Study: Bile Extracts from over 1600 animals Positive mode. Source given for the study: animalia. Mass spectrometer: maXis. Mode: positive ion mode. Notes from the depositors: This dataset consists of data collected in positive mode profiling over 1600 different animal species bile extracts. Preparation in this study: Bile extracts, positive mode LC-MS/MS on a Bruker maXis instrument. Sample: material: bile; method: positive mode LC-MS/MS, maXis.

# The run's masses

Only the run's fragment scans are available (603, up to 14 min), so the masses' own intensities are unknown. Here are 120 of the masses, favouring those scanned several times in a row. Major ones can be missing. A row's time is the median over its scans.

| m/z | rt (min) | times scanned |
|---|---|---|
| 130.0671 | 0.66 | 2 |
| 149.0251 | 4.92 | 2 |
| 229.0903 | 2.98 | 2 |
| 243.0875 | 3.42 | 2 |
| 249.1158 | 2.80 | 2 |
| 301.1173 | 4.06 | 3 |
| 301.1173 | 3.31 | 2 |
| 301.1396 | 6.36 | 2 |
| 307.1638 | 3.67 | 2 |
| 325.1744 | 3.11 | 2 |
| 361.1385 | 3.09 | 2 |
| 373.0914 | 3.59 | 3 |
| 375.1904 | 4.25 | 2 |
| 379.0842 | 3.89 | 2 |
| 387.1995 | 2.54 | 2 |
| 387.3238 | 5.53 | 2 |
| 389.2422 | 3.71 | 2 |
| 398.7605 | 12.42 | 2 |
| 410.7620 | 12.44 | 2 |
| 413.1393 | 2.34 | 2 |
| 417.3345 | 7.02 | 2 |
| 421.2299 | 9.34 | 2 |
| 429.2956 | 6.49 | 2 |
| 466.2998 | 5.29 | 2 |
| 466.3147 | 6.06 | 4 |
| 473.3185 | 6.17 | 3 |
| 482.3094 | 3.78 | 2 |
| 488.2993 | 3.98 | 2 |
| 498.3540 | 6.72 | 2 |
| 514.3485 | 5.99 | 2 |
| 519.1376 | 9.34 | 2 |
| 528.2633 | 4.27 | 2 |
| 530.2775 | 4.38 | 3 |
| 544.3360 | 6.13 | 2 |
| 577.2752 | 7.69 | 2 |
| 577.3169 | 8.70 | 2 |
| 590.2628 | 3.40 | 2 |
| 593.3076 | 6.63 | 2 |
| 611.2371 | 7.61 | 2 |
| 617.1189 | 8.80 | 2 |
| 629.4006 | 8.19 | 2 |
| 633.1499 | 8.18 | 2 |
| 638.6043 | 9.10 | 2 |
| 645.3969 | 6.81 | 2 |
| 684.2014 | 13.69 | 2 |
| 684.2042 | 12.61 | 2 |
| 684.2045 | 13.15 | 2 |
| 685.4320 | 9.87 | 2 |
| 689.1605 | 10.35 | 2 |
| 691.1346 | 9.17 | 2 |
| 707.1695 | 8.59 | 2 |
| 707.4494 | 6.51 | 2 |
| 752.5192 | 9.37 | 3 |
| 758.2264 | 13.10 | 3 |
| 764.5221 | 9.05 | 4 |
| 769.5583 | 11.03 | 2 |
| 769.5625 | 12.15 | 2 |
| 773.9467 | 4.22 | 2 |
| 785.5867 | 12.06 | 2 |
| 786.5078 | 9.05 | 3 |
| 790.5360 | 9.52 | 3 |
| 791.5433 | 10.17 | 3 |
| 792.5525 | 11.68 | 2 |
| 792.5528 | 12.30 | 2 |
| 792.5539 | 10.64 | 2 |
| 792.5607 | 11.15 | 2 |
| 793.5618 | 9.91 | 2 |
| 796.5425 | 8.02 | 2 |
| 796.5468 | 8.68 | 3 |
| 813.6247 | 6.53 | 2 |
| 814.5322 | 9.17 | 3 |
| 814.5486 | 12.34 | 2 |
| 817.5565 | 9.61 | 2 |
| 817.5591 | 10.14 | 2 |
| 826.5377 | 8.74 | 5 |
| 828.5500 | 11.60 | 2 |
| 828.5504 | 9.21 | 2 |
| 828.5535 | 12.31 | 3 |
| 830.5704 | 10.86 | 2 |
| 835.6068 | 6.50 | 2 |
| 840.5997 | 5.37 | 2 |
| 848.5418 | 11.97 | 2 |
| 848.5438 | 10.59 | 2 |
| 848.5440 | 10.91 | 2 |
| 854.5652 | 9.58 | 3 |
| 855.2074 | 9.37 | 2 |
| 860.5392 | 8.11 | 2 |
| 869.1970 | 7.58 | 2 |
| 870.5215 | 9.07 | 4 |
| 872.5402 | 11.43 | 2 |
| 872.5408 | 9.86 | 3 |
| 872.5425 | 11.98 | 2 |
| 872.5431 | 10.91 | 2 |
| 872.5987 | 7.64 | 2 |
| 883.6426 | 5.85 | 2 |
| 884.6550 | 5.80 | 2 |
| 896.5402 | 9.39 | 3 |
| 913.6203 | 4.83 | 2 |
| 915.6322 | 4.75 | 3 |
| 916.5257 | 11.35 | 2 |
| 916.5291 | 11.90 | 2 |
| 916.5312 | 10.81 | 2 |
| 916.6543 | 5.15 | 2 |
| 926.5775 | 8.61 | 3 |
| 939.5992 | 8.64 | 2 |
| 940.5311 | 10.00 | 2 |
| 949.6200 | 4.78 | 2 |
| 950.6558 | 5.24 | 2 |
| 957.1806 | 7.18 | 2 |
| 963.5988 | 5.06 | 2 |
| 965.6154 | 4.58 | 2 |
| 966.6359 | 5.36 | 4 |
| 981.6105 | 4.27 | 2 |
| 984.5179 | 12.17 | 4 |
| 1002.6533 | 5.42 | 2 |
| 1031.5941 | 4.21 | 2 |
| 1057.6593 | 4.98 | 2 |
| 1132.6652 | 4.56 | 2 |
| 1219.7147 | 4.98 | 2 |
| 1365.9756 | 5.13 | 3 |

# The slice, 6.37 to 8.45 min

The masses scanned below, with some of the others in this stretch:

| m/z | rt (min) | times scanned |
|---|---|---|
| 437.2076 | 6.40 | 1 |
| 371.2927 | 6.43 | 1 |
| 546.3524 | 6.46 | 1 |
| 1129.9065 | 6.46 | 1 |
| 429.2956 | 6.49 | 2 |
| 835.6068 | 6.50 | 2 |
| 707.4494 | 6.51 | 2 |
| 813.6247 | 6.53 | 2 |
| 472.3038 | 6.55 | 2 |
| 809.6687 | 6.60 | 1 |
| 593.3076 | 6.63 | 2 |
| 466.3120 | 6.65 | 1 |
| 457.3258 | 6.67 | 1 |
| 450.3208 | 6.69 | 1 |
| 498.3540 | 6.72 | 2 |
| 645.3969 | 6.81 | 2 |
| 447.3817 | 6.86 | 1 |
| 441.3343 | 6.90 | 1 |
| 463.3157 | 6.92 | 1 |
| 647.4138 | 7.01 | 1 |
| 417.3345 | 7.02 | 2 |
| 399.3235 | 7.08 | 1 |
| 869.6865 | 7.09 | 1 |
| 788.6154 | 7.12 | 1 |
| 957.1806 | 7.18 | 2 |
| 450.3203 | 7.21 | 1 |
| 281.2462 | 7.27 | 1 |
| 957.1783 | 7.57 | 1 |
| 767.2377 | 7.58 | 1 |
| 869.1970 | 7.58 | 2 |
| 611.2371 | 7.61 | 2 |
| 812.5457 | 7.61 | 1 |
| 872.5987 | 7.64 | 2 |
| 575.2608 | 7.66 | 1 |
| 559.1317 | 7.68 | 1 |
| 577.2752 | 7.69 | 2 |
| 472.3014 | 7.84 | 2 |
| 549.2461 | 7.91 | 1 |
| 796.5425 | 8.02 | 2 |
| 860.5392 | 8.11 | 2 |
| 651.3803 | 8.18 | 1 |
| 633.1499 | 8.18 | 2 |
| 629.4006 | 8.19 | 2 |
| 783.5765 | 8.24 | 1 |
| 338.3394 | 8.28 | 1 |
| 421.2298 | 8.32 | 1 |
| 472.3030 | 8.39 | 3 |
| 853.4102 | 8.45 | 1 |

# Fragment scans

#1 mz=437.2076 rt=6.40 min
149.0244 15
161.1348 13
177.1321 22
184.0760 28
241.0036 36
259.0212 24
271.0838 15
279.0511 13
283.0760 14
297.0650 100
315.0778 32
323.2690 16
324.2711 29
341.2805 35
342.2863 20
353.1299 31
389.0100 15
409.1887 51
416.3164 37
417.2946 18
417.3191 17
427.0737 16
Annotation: No confident match or formula.

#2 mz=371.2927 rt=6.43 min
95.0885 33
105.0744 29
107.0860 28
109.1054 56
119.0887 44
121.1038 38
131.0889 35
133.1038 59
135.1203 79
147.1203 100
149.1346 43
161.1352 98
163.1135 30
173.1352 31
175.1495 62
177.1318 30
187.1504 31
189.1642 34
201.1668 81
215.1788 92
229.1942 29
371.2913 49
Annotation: Best ion formula, uncertain: C25H39O2+. This ion alone may not settle the call. Much of the strong signal is not assigned to this ion.

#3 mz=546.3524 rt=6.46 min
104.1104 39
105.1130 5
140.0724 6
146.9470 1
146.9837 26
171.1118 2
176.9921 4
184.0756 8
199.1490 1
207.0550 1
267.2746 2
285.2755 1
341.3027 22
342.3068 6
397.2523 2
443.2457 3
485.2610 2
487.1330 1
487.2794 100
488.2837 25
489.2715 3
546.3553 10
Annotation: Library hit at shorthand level: LPC 18:0 | C26H54NO7P | [M+Na]+. Compound class: lysophosphatidylcholine.
Annotated peaks:
- 176.9921 = C3H7NaO5P+
- 341.3027 = C21H41O3+
- 487.2794 = C23H45NaO7P+ loss of C3H9N
- 546.3553 = C26H54NNaO7P+ (precursor)

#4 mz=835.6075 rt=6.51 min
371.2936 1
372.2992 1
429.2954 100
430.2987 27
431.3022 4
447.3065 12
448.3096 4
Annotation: Best ion formula, uncertain: C50H84NaO8+. Likely class: Steroids and steroid derivatives.
Annotated peaks:
- 429.2954 = C25H42NaO4+

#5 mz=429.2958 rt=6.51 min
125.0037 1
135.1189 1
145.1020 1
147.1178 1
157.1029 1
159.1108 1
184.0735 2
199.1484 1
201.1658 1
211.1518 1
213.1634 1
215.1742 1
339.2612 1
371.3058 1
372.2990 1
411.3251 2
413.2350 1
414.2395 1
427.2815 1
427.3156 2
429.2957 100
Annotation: Low-mass fragments fit 147.1178 C11H15+, 145.1020 C11H13+, 135.1189 C10H15+.

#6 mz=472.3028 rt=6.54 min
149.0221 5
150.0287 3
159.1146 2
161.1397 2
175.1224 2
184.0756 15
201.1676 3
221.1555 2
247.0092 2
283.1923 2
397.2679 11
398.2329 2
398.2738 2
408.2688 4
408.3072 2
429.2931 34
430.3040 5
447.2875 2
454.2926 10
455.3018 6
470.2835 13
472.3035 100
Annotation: Formula candidates: C23H42N3O7+ 0.10. Precursor loses H2O to 454.2926. Low-mass fragments fit 161.1397 C6H17N4O+.

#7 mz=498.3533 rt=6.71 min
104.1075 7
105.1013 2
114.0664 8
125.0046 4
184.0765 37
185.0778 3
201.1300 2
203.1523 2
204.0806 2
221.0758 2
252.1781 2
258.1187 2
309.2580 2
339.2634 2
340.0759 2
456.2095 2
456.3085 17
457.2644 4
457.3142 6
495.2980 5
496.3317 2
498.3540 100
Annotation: Formula candidates: C26H48N3O6+ 0.08. Precursor loses C3H6 to 456.3085. Low-mass fragments fit 105.1013 C4H13N2O+, 104.1075 C5H14NO+. Often a marker: 104.1075 (choline); isomers are possible.

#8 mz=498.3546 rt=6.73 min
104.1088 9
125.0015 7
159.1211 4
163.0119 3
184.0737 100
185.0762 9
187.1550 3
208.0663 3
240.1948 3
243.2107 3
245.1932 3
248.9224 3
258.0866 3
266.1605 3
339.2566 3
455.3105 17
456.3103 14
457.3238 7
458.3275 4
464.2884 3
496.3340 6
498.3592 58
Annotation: Best ion formula, uncertain: C24H53NO7P+. Likely class: Glycerophospholipids.
Annotated peaks:
- 104.1088 = C5H14NO+
- 125.0015 = C2H6O4P+
- 184.0737 = C5H15NO4P+
- 455.3105 = C22H48O7P+ loss of C2H5N
- 456.3103 = C21H47NO7P+ loss of C3H6
- 498.3592 = C24H53NO7P+ (precursor)

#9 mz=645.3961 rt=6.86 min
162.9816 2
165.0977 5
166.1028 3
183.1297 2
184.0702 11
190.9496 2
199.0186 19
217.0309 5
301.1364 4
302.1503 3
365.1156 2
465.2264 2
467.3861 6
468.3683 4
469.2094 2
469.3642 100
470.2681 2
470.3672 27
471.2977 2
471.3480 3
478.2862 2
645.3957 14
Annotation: Ion C35H58NaO9+, likely [M+Na]+ of C35H58O9; structure open.
Annotated peaks:
- 469.3642 = C29H50NaO3+
- 645.3957 = C35H58NaO9+ (precursor)

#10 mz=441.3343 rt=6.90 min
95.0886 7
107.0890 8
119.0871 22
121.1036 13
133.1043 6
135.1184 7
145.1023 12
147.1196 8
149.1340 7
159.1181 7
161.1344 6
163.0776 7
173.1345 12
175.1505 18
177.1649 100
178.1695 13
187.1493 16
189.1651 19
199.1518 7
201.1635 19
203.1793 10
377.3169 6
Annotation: Ion formula C29H45O3+; adduct and structure open.
Annotated peaks:
- 119.0871 = C9H11+
- 135.1184 = C10H15+
- 145.1023 = C11H13+
- 149.1340 = C11H17+
- 159.1181 = C12H15+
- 161.1344 = C12H17+
- 163.0776 = C10H11O2+
- 173.1345 = C13H17+
- 175.1505 = C13H19+
- 177.1649 = C13H21+
- 187.1493 = C14H19+
- 189.1651 = C14H21+
- 201.1635 = C15H21+
- 203.1793 = C15H23+

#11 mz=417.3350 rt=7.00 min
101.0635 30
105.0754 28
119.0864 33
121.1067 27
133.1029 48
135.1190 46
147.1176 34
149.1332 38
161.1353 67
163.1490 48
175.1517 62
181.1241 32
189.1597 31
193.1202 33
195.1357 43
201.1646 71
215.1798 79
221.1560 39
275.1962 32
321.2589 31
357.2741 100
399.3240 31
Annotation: Ion formula C27H45O3+; adduct and structure open. Likely class: Steroids and steroid derivatives. A better scan would help confirm this.
Annotated peaks:
- 119.0864 = C9H11+
- 133.1029 = C10H13+
- 135.1190 = C10H15+
- 147.1176 = C11H15+
- 149.1332 = C11H17+
- 163.1490 = C12H19+
- 181.1241 = C11H17O2+
- 201.1646 = C15H21+
- 215.1798 = C16H23+
- 221.1560 = C14H21O2+
- 321.2589 = C24H33+
- 399.3240 = C27H43O2+ loss of H2O

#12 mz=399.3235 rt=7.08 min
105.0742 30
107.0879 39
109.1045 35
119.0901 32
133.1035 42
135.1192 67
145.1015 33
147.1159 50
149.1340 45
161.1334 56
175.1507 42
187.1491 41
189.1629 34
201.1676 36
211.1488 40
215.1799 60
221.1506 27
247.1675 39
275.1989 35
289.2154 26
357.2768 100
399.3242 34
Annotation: Ion formula C27H43O2+; adduct and structure open. Likely class: Steroids and steroid derivatives.
Annotated peaks:
- 145.1015 = C11H13+
- 147.1159 = C11H15+
- 149.1340 = C11H17+
- 161.1334 = C12H17+
- 175.1507 = C13H19+
- 187.1491 = C14H19+
- 189.1629 = C14H21+
- 211.1488 = C16H19+
- 215.1799 = C16H23+
- 247.1675 = C16H23O2+
- 275.1989 = C18H27O2+
- 289.2154 = C19H29O2+
- 357.2768 = C24H37O2+ loss of C3H6
- 399.3242 = C27H43O2+ (precursor)

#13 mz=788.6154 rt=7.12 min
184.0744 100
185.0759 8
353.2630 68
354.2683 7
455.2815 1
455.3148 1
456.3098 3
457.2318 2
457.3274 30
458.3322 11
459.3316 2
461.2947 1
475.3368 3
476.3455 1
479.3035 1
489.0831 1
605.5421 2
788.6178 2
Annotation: [M+H]+ of PC 36:1, C44H86NO8P (rule-based lipid annotation).
Annotated peaks:
- 457.3274 = C22H50O7P+
- 788.6178 = C44H87NO8P+ (precursor)

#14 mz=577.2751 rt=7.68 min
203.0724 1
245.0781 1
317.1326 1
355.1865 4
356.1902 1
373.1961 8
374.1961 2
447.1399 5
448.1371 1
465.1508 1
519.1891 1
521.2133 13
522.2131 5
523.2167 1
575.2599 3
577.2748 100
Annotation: Ion C32H42NaO8+, likely [M+Na]+ of C32H42O8; structure open.
Annotated peaks:
- 203.0724 = C12H11O3+
- 245.0781 = C12H14NaO4+
- 355.1865 = C20H28NaO4+
- 447.1399 = C24H24NaO7+
- 465.1508 = C24H26NaO8+
- 521.2133 = C28H34NaO8+ loss of C4H8
- 577.2748 = C32H42NaO8+ (precursor)

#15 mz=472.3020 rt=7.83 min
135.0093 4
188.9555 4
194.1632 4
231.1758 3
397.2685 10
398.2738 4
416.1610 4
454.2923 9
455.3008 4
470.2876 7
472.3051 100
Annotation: [M+Na]+ of C26H43NO5; probably glycodeoxycholic acid, CC(CCC(=O)NCC(=O)O)C1CCC2C3CCC4CC(O)CCC4(C)C3CC(O)C12C or a near isomer. Likely class: Steroids and steroid derivatives.
Possible structures for C26H43NO5 [M+Na]+ (probability):
- glycodeoxycholic acid, CC(CCC(=O)NCC(=O)O)C1CCC2C3CCC4CC(O)CCC4(C)C3CC(O)C12C, p=31%
- Glycoursodeoxycholic acid, CC(CCC(=O)NCC(=O)O)C1CCC2C3C(O)CC4CC(O)CCC4(C)C3CCC12C, p=4%
- Glycohyodeoxycholic acid, CC(CCC(=O)NCC(=O)O)C1CCC2C3CC(O)C4CC(O)CCC4(C)C3CCC12C, p=4%
- other, p=61%
Annotated peaks:
- 231.1758 = C16H23O+
- 397.2685 = C24H38NaO3+ loss of C2H5NO2
- 454.2923 = C26H41NNaO4+ loss of H2O
- 472.3051 = C26H43NNaO5+ (precursor)

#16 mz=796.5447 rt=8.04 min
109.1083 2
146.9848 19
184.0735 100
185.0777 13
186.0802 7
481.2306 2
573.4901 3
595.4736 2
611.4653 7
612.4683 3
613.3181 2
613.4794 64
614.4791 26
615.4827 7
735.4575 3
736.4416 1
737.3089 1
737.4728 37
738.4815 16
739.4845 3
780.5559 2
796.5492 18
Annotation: Best ion formula, uncertain: C42H80NNaO9P+.
Annotated peaks:
- 146.9848 = C4H4O4P+
- 737.4728 = C39H71NaO9P+ loss of C3H9N
- 796.5492 = C42H80NNaO9P+ (precursor)

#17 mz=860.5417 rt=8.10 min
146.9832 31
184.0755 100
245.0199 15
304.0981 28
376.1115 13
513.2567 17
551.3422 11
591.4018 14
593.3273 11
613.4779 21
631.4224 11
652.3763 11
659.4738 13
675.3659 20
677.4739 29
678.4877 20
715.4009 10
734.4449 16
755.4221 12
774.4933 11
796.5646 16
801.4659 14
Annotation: A weak lead: PC 40:8;O3, C48H80NO11P, [M+H-H2O]+.
Annotated peaks:
- 146.9832 = C4H4O4P+
- 245.0199 = C9H10O6P+
- 593.3273 = C32H50O8P+
- 675.3659 = C37H56O9P+
- 715.4009 = C40H60O9P+
- 734.4449 = C40H65NO9P+
- 801.4659 = C45H70O10P+ loss of C3H9N

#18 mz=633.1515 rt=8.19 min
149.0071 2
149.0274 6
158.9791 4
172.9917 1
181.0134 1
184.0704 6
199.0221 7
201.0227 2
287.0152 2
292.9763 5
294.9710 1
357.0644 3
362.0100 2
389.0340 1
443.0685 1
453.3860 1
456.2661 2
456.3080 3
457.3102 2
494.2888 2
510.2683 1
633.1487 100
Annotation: Likely siloxane background ion. A better scan would help confirm this.

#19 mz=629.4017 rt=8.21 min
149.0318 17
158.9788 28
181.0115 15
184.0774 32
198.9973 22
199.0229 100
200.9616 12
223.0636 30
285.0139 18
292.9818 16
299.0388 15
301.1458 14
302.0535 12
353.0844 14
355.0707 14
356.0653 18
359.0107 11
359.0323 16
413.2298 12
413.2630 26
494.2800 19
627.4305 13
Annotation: Best ion formula, uncertain: C35H58NaO8+. A better scan would help confirm this. Much of the strong signal is not assigned to this ion.

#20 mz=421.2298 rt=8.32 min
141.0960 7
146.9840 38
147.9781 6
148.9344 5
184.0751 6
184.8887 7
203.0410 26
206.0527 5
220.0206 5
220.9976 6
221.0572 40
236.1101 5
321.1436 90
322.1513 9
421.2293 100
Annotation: Ion C18H39NaO7P+, likely [M+Na]+ of C18H39O7P; structure open. Likely class: Organic phosphoric acids and derivatives.
Possible structures for C18H39O7P [M+Na]+ (probability):
- Tri(butoxyethyl)phosphate, CCCCOCCOP(=O)(OCCOCCCC)OCCOCCCC, p=17%
- other, p=83%
Annotated peaks:
- 321.1436 = C12H27NaO6P+
- 421.2293 = C18H39NaO7P+ (precursor)

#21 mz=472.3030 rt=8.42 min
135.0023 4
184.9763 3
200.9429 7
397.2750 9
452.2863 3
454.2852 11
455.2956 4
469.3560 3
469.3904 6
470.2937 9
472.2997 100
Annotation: Best ion formula, uncertain: C26H43NNaO5+. A better scan would help confirm this.

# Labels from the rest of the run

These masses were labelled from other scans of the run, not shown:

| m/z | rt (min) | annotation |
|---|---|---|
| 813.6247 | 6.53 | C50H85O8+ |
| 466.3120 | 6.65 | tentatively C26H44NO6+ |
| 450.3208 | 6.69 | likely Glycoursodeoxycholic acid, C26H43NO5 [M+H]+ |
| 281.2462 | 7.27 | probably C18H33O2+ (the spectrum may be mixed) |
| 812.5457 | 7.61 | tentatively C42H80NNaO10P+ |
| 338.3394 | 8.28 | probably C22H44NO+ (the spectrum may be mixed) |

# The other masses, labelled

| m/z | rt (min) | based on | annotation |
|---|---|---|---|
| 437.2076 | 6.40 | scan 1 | unassigned |
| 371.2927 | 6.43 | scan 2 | tentatively C25H39O2+ (the spectrum may be mixed) |
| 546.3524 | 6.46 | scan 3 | putatively LPC 18:0, C26H54NO7P [M+Na]+ |
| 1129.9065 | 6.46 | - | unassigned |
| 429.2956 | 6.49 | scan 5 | unassigned |
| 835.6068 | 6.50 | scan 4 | tentatively C50H84NaO8+ |
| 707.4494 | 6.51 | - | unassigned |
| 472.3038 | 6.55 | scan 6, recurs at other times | unassigned (perhaps background, or a peak's tail) |
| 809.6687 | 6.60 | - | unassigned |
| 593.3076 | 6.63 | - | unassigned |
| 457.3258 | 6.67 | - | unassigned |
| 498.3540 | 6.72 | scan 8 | tentatively C24H53NO7P+ |
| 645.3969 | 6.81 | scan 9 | probably C35H58O9 [M+Na]+ |
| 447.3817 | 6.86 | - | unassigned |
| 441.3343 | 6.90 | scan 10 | C29H45O3+ |
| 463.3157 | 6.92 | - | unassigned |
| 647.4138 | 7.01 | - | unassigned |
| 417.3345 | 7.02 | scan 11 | probably C27H45O3+ |
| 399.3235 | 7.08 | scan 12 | C27H43O2+ |
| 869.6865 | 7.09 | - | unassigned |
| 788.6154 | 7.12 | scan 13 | PC 36:1, C44H86NO8P [M+H]+ |
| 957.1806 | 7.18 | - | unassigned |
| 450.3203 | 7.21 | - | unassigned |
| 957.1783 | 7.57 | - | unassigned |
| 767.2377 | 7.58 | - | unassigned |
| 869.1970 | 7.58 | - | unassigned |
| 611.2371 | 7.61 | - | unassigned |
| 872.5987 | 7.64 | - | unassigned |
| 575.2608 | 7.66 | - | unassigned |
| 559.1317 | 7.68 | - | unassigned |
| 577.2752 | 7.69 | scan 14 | probably C32H42O8 [M+Na]+ |
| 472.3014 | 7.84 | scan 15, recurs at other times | likely glycodeoxycholic acid or an isomer, C26H43NO5 [M+Na]+ (perhaps background, or a peak's tail) |
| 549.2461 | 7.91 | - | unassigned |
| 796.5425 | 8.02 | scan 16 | tentatively C42H80NNaO9P+ |
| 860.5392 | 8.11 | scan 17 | tentatively PC 40:8;O3, C48H80NO11P [M+H-H2O]+ |
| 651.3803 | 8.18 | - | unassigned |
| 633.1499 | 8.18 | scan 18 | probably a siloxane background ion |
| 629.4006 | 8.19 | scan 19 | tentatively C35H58NaO8+ (the spectrum may be mixed) |
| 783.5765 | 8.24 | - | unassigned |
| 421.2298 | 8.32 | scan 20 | probably C18H39O7P [M+Na]+ |
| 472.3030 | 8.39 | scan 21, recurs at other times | tentatively C26H43NNaO5+ (perhaps background, or a peak's tail) |
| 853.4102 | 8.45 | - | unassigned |